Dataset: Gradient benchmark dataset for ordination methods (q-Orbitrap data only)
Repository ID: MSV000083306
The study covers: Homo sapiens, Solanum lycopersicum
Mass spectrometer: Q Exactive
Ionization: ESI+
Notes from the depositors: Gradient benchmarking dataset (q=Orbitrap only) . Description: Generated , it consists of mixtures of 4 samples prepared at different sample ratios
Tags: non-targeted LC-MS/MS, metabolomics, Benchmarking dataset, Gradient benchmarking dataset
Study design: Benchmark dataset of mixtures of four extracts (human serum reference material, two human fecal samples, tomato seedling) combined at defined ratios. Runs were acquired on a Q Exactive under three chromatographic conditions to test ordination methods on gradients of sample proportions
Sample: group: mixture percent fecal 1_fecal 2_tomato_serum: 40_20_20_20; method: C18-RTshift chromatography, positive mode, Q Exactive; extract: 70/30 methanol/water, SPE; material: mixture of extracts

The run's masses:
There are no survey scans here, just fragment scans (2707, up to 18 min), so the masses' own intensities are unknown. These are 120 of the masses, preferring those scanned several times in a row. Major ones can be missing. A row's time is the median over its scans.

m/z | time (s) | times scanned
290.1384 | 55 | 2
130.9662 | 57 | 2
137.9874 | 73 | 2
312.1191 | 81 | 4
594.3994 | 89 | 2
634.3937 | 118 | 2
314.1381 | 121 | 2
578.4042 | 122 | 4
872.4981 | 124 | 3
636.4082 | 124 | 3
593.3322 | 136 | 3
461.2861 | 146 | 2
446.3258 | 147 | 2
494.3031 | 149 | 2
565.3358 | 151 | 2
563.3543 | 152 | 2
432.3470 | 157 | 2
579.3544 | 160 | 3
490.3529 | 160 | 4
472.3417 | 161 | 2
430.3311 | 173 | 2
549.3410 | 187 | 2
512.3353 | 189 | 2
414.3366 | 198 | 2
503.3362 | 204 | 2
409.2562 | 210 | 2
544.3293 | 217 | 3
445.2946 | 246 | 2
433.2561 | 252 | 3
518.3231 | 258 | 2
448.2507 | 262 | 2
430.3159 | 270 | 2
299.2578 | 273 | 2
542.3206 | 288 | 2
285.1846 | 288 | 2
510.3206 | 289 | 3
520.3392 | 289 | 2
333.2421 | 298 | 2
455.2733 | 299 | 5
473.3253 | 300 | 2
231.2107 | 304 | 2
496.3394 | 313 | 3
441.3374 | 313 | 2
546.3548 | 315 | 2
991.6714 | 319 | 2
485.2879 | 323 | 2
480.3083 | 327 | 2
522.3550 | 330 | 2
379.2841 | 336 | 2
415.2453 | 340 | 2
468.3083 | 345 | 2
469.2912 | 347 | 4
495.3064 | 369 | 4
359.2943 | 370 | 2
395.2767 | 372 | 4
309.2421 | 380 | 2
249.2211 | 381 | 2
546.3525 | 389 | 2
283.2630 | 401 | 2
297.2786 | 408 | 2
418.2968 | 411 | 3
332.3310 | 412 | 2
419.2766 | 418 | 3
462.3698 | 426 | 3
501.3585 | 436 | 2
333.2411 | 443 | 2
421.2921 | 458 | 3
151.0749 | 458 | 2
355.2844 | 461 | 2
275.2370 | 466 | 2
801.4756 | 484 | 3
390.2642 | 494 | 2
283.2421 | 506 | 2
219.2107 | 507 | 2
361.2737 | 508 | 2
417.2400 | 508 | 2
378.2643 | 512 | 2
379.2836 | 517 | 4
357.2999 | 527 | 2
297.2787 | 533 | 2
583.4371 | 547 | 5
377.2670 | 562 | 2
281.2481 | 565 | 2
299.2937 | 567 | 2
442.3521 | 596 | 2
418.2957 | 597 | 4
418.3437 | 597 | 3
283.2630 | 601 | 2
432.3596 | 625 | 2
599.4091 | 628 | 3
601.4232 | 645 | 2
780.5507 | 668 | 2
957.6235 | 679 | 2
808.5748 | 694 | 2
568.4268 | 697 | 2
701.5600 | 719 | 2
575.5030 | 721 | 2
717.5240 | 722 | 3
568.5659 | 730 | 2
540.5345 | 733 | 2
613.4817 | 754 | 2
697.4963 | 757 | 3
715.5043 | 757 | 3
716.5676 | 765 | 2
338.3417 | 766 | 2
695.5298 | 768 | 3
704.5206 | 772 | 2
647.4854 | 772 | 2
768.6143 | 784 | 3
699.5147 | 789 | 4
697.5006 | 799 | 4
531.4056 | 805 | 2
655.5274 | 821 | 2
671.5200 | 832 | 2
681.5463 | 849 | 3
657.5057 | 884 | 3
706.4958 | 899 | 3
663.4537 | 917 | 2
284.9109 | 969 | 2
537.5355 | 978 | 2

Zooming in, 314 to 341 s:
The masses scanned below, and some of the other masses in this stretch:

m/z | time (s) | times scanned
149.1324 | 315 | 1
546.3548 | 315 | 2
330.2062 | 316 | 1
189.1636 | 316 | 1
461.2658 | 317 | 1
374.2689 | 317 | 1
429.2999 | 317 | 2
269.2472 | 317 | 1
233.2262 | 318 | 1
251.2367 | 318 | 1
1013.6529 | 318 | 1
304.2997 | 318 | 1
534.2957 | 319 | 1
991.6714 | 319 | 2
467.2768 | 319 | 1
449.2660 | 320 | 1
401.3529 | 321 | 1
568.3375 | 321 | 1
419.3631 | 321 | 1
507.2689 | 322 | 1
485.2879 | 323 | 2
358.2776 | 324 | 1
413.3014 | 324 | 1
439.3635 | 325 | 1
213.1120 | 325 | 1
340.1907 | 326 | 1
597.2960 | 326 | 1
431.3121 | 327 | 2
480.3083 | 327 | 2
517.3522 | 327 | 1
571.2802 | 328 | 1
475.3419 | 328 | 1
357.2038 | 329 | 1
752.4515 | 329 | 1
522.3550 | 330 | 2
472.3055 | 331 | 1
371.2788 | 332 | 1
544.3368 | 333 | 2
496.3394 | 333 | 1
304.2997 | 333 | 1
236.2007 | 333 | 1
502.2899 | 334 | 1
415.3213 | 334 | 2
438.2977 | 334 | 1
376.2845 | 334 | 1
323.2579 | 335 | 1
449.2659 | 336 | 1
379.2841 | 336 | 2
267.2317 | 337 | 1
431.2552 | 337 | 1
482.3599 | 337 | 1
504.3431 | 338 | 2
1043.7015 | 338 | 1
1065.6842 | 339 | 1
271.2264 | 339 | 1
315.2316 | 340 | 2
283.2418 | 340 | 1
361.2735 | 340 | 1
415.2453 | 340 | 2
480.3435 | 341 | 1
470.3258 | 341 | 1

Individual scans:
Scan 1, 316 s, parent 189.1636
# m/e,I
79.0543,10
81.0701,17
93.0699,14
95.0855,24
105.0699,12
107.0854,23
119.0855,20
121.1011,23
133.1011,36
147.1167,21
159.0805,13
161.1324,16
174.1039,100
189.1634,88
Composition C14H21+; not identified further.
Peaks:
  m/z 79.0543 C6H7+ (C8H14 lost)
  m/z 81.0701 C6H9+ (C8H12 lost)
  m/z 93.0699 C7H9+ (C7H12 lost)
  m/z 95.0855 C7H11+ (C7H10 lost)
  m/z 105.0699 C8H9+ (C6H12 lost)
  m/z 107.0854 C8H11+ (C6H10 lost)
  m/z 119.0855 C9H11+ (C5H10 lost)
  m/z 147.1167 C11H15+ (C3H6 lost)
  m/z 161.1324 C12H17+ (C2H4 lost)
  m/z 189.1634 C14H21+ (precursor)

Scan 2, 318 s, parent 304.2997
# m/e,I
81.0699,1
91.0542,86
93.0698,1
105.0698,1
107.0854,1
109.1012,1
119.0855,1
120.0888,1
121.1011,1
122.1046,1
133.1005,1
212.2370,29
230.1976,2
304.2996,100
[M]+ of C21H38N; a weak lead is Benzododecinium, CCCCCCCCCCCC[N+](C)(C)Cc1ccccc1 or something close to it. Class: Benzene and substituted derivatives.
Peaks:
  m/z 91.0542 C7H7+
  m/z 212.2370 C14H30N+ (C7H8 lost)
  m/z 304.2996 C21H38N+ (precursor)

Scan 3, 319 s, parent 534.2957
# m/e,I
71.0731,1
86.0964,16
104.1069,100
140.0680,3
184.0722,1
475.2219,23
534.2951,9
Likely the lipid LPC 16:0 (C24H50NO7P, [M+K]+).
Peaks:
  m/z 86.0964 C5H12N+
  m/z 104.1069 C5H14NO+
  m/z 475.2219 C21H41KO7P+ (C3H9N lost)
  m/z 534.2951 C24H50KNO7P+ (precursor)

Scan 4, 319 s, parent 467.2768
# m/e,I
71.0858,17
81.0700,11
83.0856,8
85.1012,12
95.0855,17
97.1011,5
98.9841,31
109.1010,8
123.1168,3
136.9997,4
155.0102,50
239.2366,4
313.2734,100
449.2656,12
Tentative composition C22H44O8P+. Class: Glycerophospholipids.
Peaks:
  m/z 71.0858 C5H11+
  m/z 81.0700 C6H9+
  m/z 83.0856 C6H11+
  m/z 85.1012 C6H13+
  m/z 95.0855 C7H11+
  m/z 97.1011 C7H13+
  m/z 98.9841 H4O4P+
  m/z 109.1010 C8H13+
  m/z 136.9997 C3H6O4P+
  m/z 155.0102 C3H8O5P+
  m/z 239.2366 C16H31O+
  m/z 313.2734 C19H37O3+ (C3H7O5P lost)
  m/z 449.2656 C22H42O7P+ (H2O lost)

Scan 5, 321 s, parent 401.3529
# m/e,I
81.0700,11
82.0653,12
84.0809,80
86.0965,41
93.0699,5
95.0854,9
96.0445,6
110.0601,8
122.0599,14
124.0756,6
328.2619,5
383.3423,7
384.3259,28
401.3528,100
Tentative composition C26H45N2O+.
Peaks:
  m/z 81.0700 C6H9+
  m/z 82.0653 C5H8N+
  m/z 84.0809 C5H10N+
  m/z 86.0965 C5H12N+
  m/z 93.0699 C7H9+
  m/z 95.0854 C7H11+
  m/z 96.0445 C5H6NO+
  m/z 110.0601 C6H8NO+
  m/z 122.0599 C7H8NO+
  m/z 124.0756 C7H10NO+
  m/z 383.3423 C26H43N2+ (H2O lost)
  m/z 384.3259 C26H42NO+ (NH3 lost)
  m/z 401.3528 C26H45N2O+ (precursor)

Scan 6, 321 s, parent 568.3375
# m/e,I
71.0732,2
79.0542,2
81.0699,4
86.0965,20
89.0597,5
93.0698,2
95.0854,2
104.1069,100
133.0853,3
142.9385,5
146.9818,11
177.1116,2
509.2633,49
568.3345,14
Likely formula C28H52NO7P ([M+Na]+, ion C28H52NNaO7P+). Class: Glycerophospholipids.
Peaks:
  m/z 86.0965 C5H12N+
  m/z 104.1069 C5H14NO+
  m/z 146.9818 C2H5NaO4P+
  m/z 509.2633 C25H43NaO7P+ (C3H9N lost)
  m/z 568.3345 C28H52NNaO7P+ (precursor)

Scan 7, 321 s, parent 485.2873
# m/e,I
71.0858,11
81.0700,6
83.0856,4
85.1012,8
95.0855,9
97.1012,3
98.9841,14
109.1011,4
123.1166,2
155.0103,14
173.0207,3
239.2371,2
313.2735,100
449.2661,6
Level 3: C22H45O9P | [M+H]+ | LPG 16:0 or isomer. Belongs to lysophosphatidylglycerol.
Peaks:
  m/z 109.1011 C8H13+
  m/z 155.0103 C3H8O5P+
  m/z 173.0207 C3H10O6P+
  m/z 239.2371 C16H31O+
  m/z 313.2735 C19H37O3+ (C3H9O6P lost)
  m/z 449.2661 C22H42O7P+ (2 H2O lost)

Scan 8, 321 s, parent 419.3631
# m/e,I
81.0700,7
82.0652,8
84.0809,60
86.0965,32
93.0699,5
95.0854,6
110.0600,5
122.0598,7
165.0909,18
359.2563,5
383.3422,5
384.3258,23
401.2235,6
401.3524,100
Composition C26H47N2O2+; not identified further.
Peaks:
  m/z 81.0700 C6H9+
  m/z 82.0652 C5H8N+
  m/z 84.0809 C5H10N+
  m/z 86.0965 C5H12N+
  m/z 93.0699 C7H9+
  m/z 95.0854 C7H11+
  m/z 110.0600 C6H8NO+
  m/z 122.0598 C7H8NO+
  m/z 165.0909 C10H13O2+
  m/z 383.3422 C26H43N2+ (2 H2O lost)
  m/z 384.3258 C26H42NO+ (H2O + NH3 lost)
  m/z 401.3524 C26H45N2O+ (H2O lost)

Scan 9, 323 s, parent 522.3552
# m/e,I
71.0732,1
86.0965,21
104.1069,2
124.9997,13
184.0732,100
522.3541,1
Lipid: LPC 18:1 (C26H52NO7P, [M+H]+).
Peaks:
  m/z 86.0965 C5H12N+
  m/z 124.9997 C2H6O4P+
  m/z 184.0732 C5H15NO4P+
  m/z 522.3541 C26H53NO7P+ (precursor)

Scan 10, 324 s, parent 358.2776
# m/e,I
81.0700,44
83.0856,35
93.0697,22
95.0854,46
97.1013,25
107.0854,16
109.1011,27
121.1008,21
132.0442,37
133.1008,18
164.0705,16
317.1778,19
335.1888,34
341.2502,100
C20H40NO2S+ fits the precursor's mass; [M+H]+ of C20H39NO2S. Structure not assigned.
Peaks:
  m/z 81.0700 C6H9+
  m/z 83.0856 C6H11+
  m/z 93.0697 C7H9+
  m/z 95.0854 C7H11+
  m/z 97.1013 C7H13+
  m/z 107.0854 C8H11+
  m/z 109.1011 C8H13+
  m/z 341.2502 C20H37O2S+ (NH3 lost)

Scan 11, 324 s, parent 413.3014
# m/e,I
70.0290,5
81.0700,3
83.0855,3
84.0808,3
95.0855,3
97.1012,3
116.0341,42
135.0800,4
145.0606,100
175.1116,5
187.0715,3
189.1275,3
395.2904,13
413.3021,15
Composition C22H41N2O5+; not identified further. Class: Carboxylic acids and derivatives.
Peaks:
  m/z 70.0290 C3H4NO+
  m/z 116.0341 C4H6NO3+
  m/z 135.0800 C9H11O+
  m/z 145.0606 C5H9N2O3+
  m/z 175.1116 C12H15O+
  m/z 395.2904 C22H39N2O4+ (H2O lost)
  m/z 413.3021 C22H41N2O5+ (precursor)

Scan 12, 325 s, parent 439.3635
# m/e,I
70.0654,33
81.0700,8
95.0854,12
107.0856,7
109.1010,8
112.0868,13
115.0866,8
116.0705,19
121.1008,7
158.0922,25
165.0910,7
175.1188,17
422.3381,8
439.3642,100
Likely the lipid FA 18:1 amide of arginine (C24H46N4O3, [M+H]+).
Peaks:
  m/z 70.0654 C4H8N+
  m/z 81.0700 C6H9+
  m/z 95.0854 C7H11+
  m/z 107.0856 C8H11+
  m/z 109.1010 C8H13+
  m/z 112.0868 C5H10N3+
  m/z 115.0866 C5H11N2O+
  m/z 116.0705 C5H10NO2+
  m/z 158.0922 C6H12N3O2+
  m/z 165.0910 C10H13O2+
  m/z 175.1188 C6H15N4O2+
  m/z 422.3381 C24H44N3O3+ (NH3 lost)
  m/z 439.3642 C24H47N4O3+ (precursor)

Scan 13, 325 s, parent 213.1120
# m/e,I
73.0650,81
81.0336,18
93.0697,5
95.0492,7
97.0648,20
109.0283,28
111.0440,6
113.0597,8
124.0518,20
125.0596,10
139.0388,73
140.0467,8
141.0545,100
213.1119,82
Likely formula C11H16O4 ([M+H]+, ion C11H17O4+).
Peaks:
  m/z 73.0650 C4H9O+ (C7H8O3 lost)
  m/z 81.0336 C5H5O+ (C6H12O3 lost)
  m/z 93.0697 C7H9+ (C4H8O4 lost)
  m/z 95.0492 C6H7O+ (C5H10O3 lost)
  m/z 97.0648 C6H9O+ (C5H8O3 lost)
  m/z 109.0283 C6H5O2+ (C5H12O2 lost)
  m/z 111.0440 C6H7O2+ (C5H10O2 lost)
  m/z 113.0597 C6H9O2+ (C5H8O2 lost)
  m/z 124.0518 C7H8O2+•
  m/z 125.0596 C7H9O2+ (C4H8O2 lost)
  m/z 139.0388 C7H7O3+ (C4H10O lost)
  m/z 141.0545 C7H9O3+ (C4H8O lost)
  m/z 213.1119 C11H17O4+ (precursor)

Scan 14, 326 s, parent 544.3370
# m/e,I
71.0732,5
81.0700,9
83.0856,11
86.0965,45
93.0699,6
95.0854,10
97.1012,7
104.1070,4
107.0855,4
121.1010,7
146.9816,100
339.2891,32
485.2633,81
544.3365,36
Comes out with scan 9, and the two masses fit one molecule, C26H52NO7P, as [M+H]+ there and [M+Na]+ here. Likely the lipid LPC 18:1 (C26H52NO7P, [M+Na]+).
Peaks:
  m/z 81.0700 C6H9+
  m/z 83.0856 C6H11+
  m/z 86.0965 C5H12N+
  m/z 93.0699 C7H9+
  m/z 95.0854 C7H11+
  m/z 97.1012 C7H13+
  m/z 104.1070 C5H14NO+
  m/z 107.0855 C8H11+
  m/z 146.9816 C2H5NaO4P+
  m/z 339.2891 C21H39O3+
  m/z 485.2633 C23H43NaO7P+ (C3H9N lost)
  m/z 544.3365 C26H52NNaO7P+ (precursor)

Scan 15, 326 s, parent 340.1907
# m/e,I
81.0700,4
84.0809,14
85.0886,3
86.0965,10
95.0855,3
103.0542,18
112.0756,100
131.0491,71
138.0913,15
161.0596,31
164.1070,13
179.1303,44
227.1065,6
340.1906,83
Composition C21H26NO3+; not identified further. Class: Benzodioxoles.
Peaks:
  m/z 84.0809 C5H10N+
  m/z 86.0965 C5H12N+
  m/z 103.0542 C8H7+
  m/z 112.0756 C6H10NO+
  m/z 131.0491 C9H7O+
  m/z 138.0913 C8H12NO+
  m/z 161.0596 C10H9O2+ (C11H17NO lost)
  m/z 164.1070 C10H14NO+ (C11H12O2 lost)
  m/z 179.1303 C11H17NO+•
  m/z 227.1065 C15H15O2+ (C6H11NO lost)
  m/z 340.1906 C21H26NO3+ (precursor)

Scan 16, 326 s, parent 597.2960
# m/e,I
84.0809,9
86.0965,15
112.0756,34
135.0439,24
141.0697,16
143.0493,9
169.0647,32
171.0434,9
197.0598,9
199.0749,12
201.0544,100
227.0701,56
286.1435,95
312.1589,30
Composition C36H41N2O6+; not identified further. Class: Benzodioxoles.
Peaks:
  m/z 84.0809 C5H10N+
  m/z 86.0965 C5H12N+
  m/z 112.0756 C6H10NO+
  m/z 135.0439 C8H7O2+
  m/z 141.0697 C11H9+
  m/z 143.0493 C10H7O+
  m/z 169.0647 C12H9O+
  m/z 171.0434 C11H7O2+
  m/z 197.0598 C13H9O2+
  m/z 199.0749 C13H11O2+
  m/z 201.0544 C12H9O3+
  m/z 227.0701 C14H11O3+
  m/z 286.1435 C17H20NO3+
  m/z 312.1589 C19H22NO3+

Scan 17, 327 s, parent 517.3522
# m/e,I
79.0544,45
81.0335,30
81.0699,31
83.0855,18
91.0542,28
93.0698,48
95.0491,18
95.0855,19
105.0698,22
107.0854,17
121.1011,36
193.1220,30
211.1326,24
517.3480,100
Candidate ion formulas, none certain: C31H49O6+, score 0.90. Under C31H49O6+: assigned product ions: 211.1326 C12H19O3+, 193.1220 C12H17O2+, 107.0854 C8H11+, 105.0698 C8H9+, 95.0855 C7H11+, 95.0491 C6H7O+, 93.0698 C7H9+, 91.0542 C7H7+, 83.0855 C6H11+, 81.0699 C6H9+, 81.0335 C5H5O+, 79.0544 C6H7+.

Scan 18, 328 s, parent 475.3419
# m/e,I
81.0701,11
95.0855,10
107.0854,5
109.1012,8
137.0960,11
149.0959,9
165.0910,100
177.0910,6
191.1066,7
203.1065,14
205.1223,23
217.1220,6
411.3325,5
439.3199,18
Composition C29H47O5+; not identified further. Class: Prenol lipids.
Peaks:
  m/z 81.0701 C6H9+
  m/z 95.0855 C7H11+
  m/z 107.0854 C8H11+
  m/z 109.1012 C8H13+
  m/z 137.0960 C9H13O+
  m/z 149.0959 C10H13O+
  m/z 165.0910 C10H13O2+
  m/z 177.0910 C11H13O2+
  m/z 191.1066 C12H15O2+
  m/z 203.1065 C13H15O2+
  m/z 205.1223 C13H17O2+
  m/z 217.1220 C14H17O2+
  m/z 439.3199 C29H43O3+ (2 H2O lost)

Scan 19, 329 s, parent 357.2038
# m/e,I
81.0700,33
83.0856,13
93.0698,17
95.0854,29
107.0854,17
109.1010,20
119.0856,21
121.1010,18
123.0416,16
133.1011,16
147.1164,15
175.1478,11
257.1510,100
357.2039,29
Likely formula C20H30O4 ([M+Na]+, ion C20H30NaO4+).
Candidates for C20H30O4 [M+Na]+, with the chance of each:
  CC=C(C)C(=O)OC1C=C(C(=O)O)CCC=C(C)CCCC1(C)C 0.11
  Lapidine, CC=C(C)C(=O)OC1CC(C)=CC(=O)C2(C)CCC(O)(C(C)C)C12 0.08
  something else 0.81
Peaks:
  m/z 81.0700 C6H9+
  m/z 83.0856 C6H11+
  m/z 93.0698 C7H9+
  m/z 95.0854 C7H11+
  m/z 107.0854 C8H11+
  m/z 109.1010 C8H13+
  m/z 119.0856 C9H11+
  m/z 123.0416 C5H8NaO2+
  m/z 147.1164 C11H15+
  m/z 175.1478 C13H19+ (C7H11NaO4 lost)
  m/z 257.1510 C15H22NaO2+ (C5H8O2 lost)
  m/z 357.2039 C20H30NaO4+ (precursor)

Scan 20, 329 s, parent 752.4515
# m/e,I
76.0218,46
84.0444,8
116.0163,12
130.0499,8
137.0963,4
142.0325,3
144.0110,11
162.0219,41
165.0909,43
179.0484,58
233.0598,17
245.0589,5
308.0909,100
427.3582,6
Likely formula C39H65N3O9S ([M+H]+, ion C39H66N3O9S+).
Peaks:
  m/z 76.0218 C2H6NS+
  m/z 84.0444 C4H6NO+
  m/z 116.0163 C4H6NOS+
  m/z 130.0499 C5H8NO3+
  m/z 144.0110 C5H6NO2S+
  m/z 162.0219 C5H8NO3S+
  m/z 165.0909 C10H13O2+

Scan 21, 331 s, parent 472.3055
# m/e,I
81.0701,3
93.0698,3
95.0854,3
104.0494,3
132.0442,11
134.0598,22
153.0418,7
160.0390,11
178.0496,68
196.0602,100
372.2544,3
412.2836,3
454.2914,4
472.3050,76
Level 4: C28H42NO5+.
Peaks:
  m/z 132.0442 C8H6NO+
  m/z 134.0598 C8H8NO+
  m/z 160.0390 C9H6NO2+
  m/z 178.0496 C9H8NO3+
  m/z 196.0602 C9H10NO4+
  m/z 472.3050 C28H42NO5+ (precursor)

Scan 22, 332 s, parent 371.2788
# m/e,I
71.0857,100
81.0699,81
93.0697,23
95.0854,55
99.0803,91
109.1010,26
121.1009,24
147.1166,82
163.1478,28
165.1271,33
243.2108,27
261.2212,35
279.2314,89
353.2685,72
Likely the lipid MG 18:2;O (C21H38O5, [M+H]+).
Peaks:
  m/z 71.0857 C5H11+
  m/z 81.0699 C6H9+
  m/z 93.0697 C7H9+
  m/z 95.0854 C7H11+
  m/z 99.0803 C6H11O+
  m/z 109.1010 C8H13+
  m/z 147.1166 C11H15+
  m/z 163.1478 C12H19+
  m/z 165.1271 C11H17O+
  m/z 243.2108 C18H27+
  m/z 261.2212 C18H29O+
  m/z 279.2314 C18H31O2+ (C3H8O3 lost)
  m/z 353.2685 C21H37O4+ (H2O lost)

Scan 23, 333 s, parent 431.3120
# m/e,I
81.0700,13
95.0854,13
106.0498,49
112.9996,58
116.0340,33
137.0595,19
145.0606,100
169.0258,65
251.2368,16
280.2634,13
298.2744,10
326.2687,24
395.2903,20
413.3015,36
Likely formula C22H42N2O6 ([M+H]+, ion C22H43N2O6+). Class: Carboxylic acids and derivatives.
Peaks:
  m/z 81.0700 C6H9+
  m/z 95.0854 C7H11+
  m/z 106.0498 C3H8NO3+
  m/z 116.0340 C4H6NO3+
  m/z 137.0595 C8H9O2+
  m/z 145.0606 C5H9N2O3+
  m/z 251.2368 C17H31O+ (C5H12N2O5 lost)
  m/z 280.2634 C18H34NO+ (C4H9NO5 lost)
  m/z 298.2744 C18H36NO2+ (C4H7NO4 lost)
  m/z 326.2687 C19H36NO3+ (C3H7NO3 lost)
  m/z 395.2903 C22H39N2O4+ (2 H2O lost)
  m/z 413.3015 C22H41N2O5+ (H2O lost)

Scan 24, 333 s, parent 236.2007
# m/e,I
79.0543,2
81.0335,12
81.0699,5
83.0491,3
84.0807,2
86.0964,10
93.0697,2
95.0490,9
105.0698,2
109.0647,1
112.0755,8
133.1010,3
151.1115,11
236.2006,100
Likely the lipid FA 10:2 amide of piperidine (C15H25NO, [M+H]+).
Peaks:
  m/z 79.0543 C6H7+ (C9H19NO lost)
  m/z 81.0335 C5H5O+ (C10H21N lost)
  m/z 81.0699 C6H9+ (C9H17NO lost)
  m/z 83.0491 C5H7O+ (C10H19N lost)
  m/z 84.0807 C5H10N+ (C10H16O lost)
  m/z 86.0964 C5H12N+ (C10H14O lost)
  m/z 93.0697 C7H9+ (C8H17NO lost)
  m/z 95.0490 C6H7O+ (C9H19N lost)
  m/z 105.0698 C8H9+ (C7H17NO lost)
  m/z 109.0647 C7H9O+ (C8H17N lost)
  m/z 112.0755 C6H10NO+ (C9H16 lost)
  m/z 151.1115 C10H15O+ (C5H11N lost)
  m/z 236.2006 C15H26NO+ (precursor)

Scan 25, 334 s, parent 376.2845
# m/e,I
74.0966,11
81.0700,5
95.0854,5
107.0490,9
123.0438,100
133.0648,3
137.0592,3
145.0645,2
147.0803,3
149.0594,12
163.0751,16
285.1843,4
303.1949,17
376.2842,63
Composition C23H38NO3+; not identified further. Class: Phenols.
Peaks:
  m/z 74.0966 C4H12N+
  m/z 81.0700 C6H9+
  m/z 95.0854 C7H11+
  m/z 107.0490 C7H7O+
  m/z 123.0438 C7H7O2+
  m/z 149.0594 C9H9O2+
  m/z 163.0751 C10H11O2+
  m/z 303.1949 C19H27O3+ (C4H11N lost)
  m/z 376.2842 C23H38NO3+ (precursor)

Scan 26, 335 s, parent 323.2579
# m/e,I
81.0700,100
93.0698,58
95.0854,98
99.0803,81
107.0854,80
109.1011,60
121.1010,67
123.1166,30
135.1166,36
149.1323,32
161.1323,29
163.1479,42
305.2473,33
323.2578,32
Composition C20H35O3+; not identified further.
Peaks:
  m/z 81.0700 C6H9+
  m/z 93.0698 C7H9+
  m/z 95.0854 C7H11+
  m/z 99.0803 C6H11O+
  m/z 107.0854 C8H11+
  m/z 109.1011 C8H13+
  m/z 149.1323 C11H17+ (C9H18O3 lost)
  m/z 161.1323 C12H17+ (C8H18O3 lost)
  m/z 163.1479 C12H19+ (C8H16O3 lost)
  m/z 305.2473 C20H33O2+ (H2O lost)
  m/z 323.2578 C20H35O3+ (precursor)

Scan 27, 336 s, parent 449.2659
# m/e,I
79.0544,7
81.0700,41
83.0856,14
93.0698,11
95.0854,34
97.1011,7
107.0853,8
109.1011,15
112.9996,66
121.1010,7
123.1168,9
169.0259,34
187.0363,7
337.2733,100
[M+H]+ of C22H41O7P; a weak lead is CCCCCC=CCC=CCCCCCCCC(=O)OCC(O)COP(=O)(O)OC or something close to it. Class: Glycerophospholipids.
Candidates for C22H41O7P [M+H]+, with the chance of each:
  CCCCCC=CCC=CCCCCCCCC(=O)OCC(O)COP(=O)(O)OC 0.26
  CCCCCC=CCC=CCCCCCCCC(=O)OC(CO)COP(=O)(O)OC (in silico) 0.05
  something else 0.69
Peaks:
  m/z 79.0544 C6H7+
  m/z 81.0700 C6H9+
  m/z 83.0856 C6H11+
  m/z 93.0698 C7H9+
  m/z 95.0854 C7H11+
  m/z 97.1011 C7H13+
  m/z 107.0853 C8H11+
  m/z 109.1011 C8H13+
  m/z 112.9996 CH6O4P+
  m/z 169.0259 C4H10O5P+
  m/z 187.0363 C4H12O6P+
  m/z 337.2733 C21H37O3+ (CH5O4P lost)

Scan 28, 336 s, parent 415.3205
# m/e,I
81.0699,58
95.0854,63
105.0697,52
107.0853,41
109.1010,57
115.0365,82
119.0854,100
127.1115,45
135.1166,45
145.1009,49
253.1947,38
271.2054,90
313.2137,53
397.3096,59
Likely formula C27H42O3 ([M+H]+, ion C27H43O3+). This scan alone may not settle the call.
Candidates for C27H42O3 [M+H]+, with the chance of each:
  Smilagenone, CC1CCC2(OC1)OC1CC3C4CCC5CC(=O)CCC5(C)C4CCC3(C)C1C2C 0.25
  CC1CCC2(OC1)OC1C(=O)C3C4CCC5CCCCC5(C)C4CCC3(C)C1C2C 0.05
  CC1CCC2(OC1)OC1CC3C4CC(O)C5CC=CCC5(C)C4CCC3(C)C1C2C 0.04
  CC1CCC2(OC1)OC1CC3C4CCC5CCCCC5(C)C4C(=O)CC3(C)C1C2C 0.03
  something else 0.63
Peaks:
  m/z 81.0699 C6H9+
  m/z 95.0854 C7H11+
  m/z 105.0697 C8H9+
  m/z 107.0853 C8H11+
  m/z 109.1010 C8H13+
  m/z 119.0854 C9H11+
  m/z 127.1115 C8H15O+
  m/z 145.1009 C11H13+
  m/z 253.1947 C19H25+ (C8H18O3 lost)
  m/z 271.2054 C19H27O+ (C8H16O2 lost)
  m/z 397.3096 C27H41O2+ (H2O lost)

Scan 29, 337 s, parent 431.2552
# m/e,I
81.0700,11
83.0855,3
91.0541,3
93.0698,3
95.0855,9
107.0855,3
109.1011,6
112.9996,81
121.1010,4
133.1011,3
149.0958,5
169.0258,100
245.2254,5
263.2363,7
Composition C22H40O6P+; not identified further. This ion alone may not settle the call.
Peaks:
  m/z 81.0700 C6H9+
  m/z 95.0855 C7H11+
  m/z 109.1011 C8H13+
  m/z 112.9996 CH6O4P+
  m/z 149.0958 C10H13O+
  m/z 169.0258 C4H10O5P+
  m/z 245.2254 C18H29+ (C4H11O6P lost)
  m/z 263.2363 C18H31O+ (C4H9O5P lost)

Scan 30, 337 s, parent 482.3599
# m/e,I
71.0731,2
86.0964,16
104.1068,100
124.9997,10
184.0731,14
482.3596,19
Likely the lipid LPC O-16:0 (C24H52NO6P, [M+H]+).
Peaks:
  m/z 86.0964 C5H12N+
  m/z 104.1068 C5H14NO+
  m/z 124.9997 C2H6O4P+
  m/z 184.0731 C5H15NO4P+
  m/z 482.3596 C24H53NO6P+ (precursor)

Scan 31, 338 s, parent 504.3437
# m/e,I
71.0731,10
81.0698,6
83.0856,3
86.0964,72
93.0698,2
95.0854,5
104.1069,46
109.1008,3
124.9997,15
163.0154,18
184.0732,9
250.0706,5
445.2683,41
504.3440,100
Comes out with scan 30, and together they fit one molecule, C24H52NO6P, as [M+H]+ there and [M+Na]+ here. Likely the lipid LPC O-16:0 (C24H52NO6P, [M+Na]+). This ion alone may not settle the call.
Peaks:
  m/z 81.0698 C6H9+
  m/z 83.0856 C6H11+
  m/z 86.0964 C5H12N+
  m/z 95.0854 C7H11+
  m/z 104.1069 C5H14NO+
  m/z 445.2683 C21H43NaO6P+ (C3H9N lost)
  m/z 504.3440 C24H52NNaO6P+ (precursor)

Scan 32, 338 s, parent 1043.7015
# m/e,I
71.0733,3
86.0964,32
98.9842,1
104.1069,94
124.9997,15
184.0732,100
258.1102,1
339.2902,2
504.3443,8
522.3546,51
Composition C52H105N2O14P2+; not identified further. Class: Glycerophospholipids.
Peaks:
  m/z 86.0964 C5H12N+
  m/z 104.1069 C5H14NO+
  m/z 124.9997 C2H6O4P+
  m/z 184.0732 C5H15NO4P+
  m/z 504.3443 C26H51NO6P+

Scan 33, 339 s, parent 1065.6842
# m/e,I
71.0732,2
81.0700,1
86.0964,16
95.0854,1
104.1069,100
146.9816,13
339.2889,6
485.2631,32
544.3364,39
Composition C52H104N2NaO14P2+; not identified further. Class: Glycerophospholipids.
Peaks:
  m/z 86.0964 C5H12N+
  m/z 104.1069 C5H14NO+
  m/z 146.9816 C2H5NaO4P+

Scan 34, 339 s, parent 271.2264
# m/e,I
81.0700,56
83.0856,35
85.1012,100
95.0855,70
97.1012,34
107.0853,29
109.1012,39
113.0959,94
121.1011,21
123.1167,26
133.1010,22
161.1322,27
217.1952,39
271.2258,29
Likely formula C16H30O3 ([M+H]+, ion C16H31O3+). Class: Fatty Acyls.
Peaks:
  m/z 81.0700 C6H9+ (C10H22O3 lost)
  m/z 83.0856 C6H11+ (C10H20O3 lost)
  m/z 85.1012 C6H13+ (C10H18O3 lost)
  m/z 95.0855 C7H11+ (C9H20O3 lost)
  m/z 97.1012 C7H13+ (C9H18O3 lost)
  m/z 107.0853 C8H11+
  m/z 109.1012 C8H13+ (C8H18O3 lost)
  m/z 113.0959 C7H13O+ (C9H18O2 lost)
  m/z 217.1952 C16H25+ (3 H2O lost)
  m/z 271.2258 C16H31O3+ (precursor)

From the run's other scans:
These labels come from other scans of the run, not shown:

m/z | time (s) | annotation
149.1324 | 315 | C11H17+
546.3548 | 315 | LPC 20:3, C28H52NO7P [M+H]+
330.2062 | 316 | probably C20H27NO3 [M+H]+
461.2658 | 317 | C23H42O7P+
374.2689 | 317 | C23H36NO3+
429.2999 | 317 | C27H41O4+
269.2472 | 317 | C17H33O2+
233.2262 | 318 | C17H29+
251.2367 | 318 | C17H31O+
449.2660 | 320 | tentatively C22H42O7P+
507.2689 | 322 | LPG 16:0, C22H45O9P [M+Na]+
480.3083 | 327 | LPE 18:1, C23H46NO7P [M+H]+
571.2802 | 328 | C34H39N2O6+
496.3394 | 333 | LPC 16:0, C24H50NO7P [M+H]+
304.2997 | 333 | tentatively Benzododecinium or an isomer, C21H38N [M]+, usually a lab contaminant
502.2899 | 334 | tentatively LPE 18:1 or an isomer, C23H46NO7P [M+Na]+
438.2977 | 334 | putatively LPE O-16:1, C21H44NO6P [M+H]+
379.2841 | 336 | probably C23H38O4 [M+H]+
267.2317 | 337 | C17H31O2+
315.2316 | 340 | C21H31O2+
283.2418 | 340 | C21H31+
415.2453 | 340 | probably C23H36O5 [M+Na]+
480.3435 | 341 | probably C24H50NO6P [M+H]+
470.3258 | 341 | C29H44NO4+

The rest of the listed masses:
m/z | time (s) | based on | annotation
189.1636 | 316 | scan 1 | C14H21+
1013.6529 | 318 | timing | probably [2M+Na]+ of the molecule that gives 534.2957 (likely LPC 16:0)
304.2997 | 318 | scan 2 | tentatively Benzododecinium or an isomer, C21H38N [M]+, usually a lab contaminant
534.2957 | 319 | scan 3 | likely LPC 16:0, C24H50NO7P [M+K]+
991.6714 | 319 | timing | probably [2M+H]+ of the molecule that gives 534.2957 (likely LPC 16:0)
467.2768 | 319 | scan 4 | tentatively C22H44O8P+
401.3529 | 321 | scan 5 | tentatively C26H45N2O+
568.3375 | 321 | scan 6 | probably C28H52NO7P [M+Na]+
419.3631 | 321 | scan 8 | C26H47N2O2+
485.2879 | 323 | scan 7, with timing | probably [M+H]+ of the molecule that gives 507.2689 (LPG 16:0)
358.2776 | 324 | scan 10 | probably C20H39NO2S [M+H]+
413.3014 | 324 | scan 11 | C22H41N2O5+
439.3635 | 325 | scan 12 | likely FA 18:1 amide of arginine, C24H46N4O3 [M+H]+
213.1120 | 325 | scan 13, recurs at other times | probably C11H16O4 [M+H]+ (perhaps background, or a peak's tail)
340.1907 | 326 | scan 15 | C21H26NO3+
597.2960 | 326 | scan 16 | C36H41N2O6+
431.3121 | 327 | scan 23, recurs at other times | probably C22H42N2O6 [M+H]+ (perhaps background, or a peak's tail)
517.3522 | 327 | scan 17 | no label
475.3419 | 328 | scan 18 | C29H47O5+
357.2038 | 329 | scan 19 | probably C20H30O4 [M+Na]+
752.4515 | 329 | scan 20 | probably C39H65N3O9S [M+H]+
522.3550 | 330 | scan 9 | LPC 18:1, C26H52NO7P [M+H]+
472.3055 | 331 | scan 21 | C28H42NO5+
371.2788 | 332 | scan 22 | likely MG 18:2;O, C21H38O5 [M+H]+
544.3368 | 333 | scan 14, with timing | probably [M+Na]+ of the molecule that gives 522.3550 (LPC 18:1)
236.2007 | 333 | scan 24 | likely FA 10:2 amide of piperidine, C15H25NO [M+H]+
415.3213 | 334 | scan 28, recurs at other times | probably C27H42O3 [M+H]+ (perhaps background, or a peak's tail)
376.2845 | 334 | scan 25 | C23H38NO3+
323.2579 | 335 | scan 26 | C20H35O3+
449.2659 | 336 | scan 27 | tentatively CCCCCC=CCC=CCCCCCCCC(=O)OCC(O)COP(=O)(O)OC or an isomer, C22H41O7P [M+H]+
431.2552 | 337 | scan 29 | probably C22H40O6P+
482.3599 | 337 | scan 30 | likely LPC O-16:0, C24H52NO6P [M+H]+
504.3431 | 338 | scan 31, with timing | probably [M+Na]+ of the molecule that gives 482.3599 (likely LPC O-16:0)
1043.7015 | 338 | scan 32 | C52H105N2O14P2+
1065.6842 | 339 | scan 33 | C52H104N2NaO14P2+
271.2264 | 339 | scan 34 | probably C16H30O3 [M+H]+
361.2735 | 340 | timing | probably [M+H-H2O]+ of the molecule that gives 379.2841 (C23H38O4)

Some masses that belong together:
- At 319 s, 3 masses probably come from one molecule, likely LPC 16:0 (C24H50NO7P): 534.2957 [M+K]+, 991.6714 [2M+H]+ and 1013.6529 [2M+Na]+.
- At 322 s, 2 masses probably come from one molecule, LPG 16:0 (C22H45O9P): 507.2689 [M+Na]+ and 485.2879 [M+H]+.
- At 330 s, 2 masses probably come from one molecule, LPC 18:1 (C26H52NO7P): 522.3550 [M+H]+ and 544.3368 [M+Na]+.
- At 336 s, 2 masses probably come from one molecule, C23H38O4: 379.2841 [M+H]+ and 361.2735 [M+H-H2O]+.
- At 337 s, 2 masses probably come from one molecule, likely LPC O-16:0 (C24H52NO6P): 482.3599 [M+H]+ and 504.3431 [M+Na]+.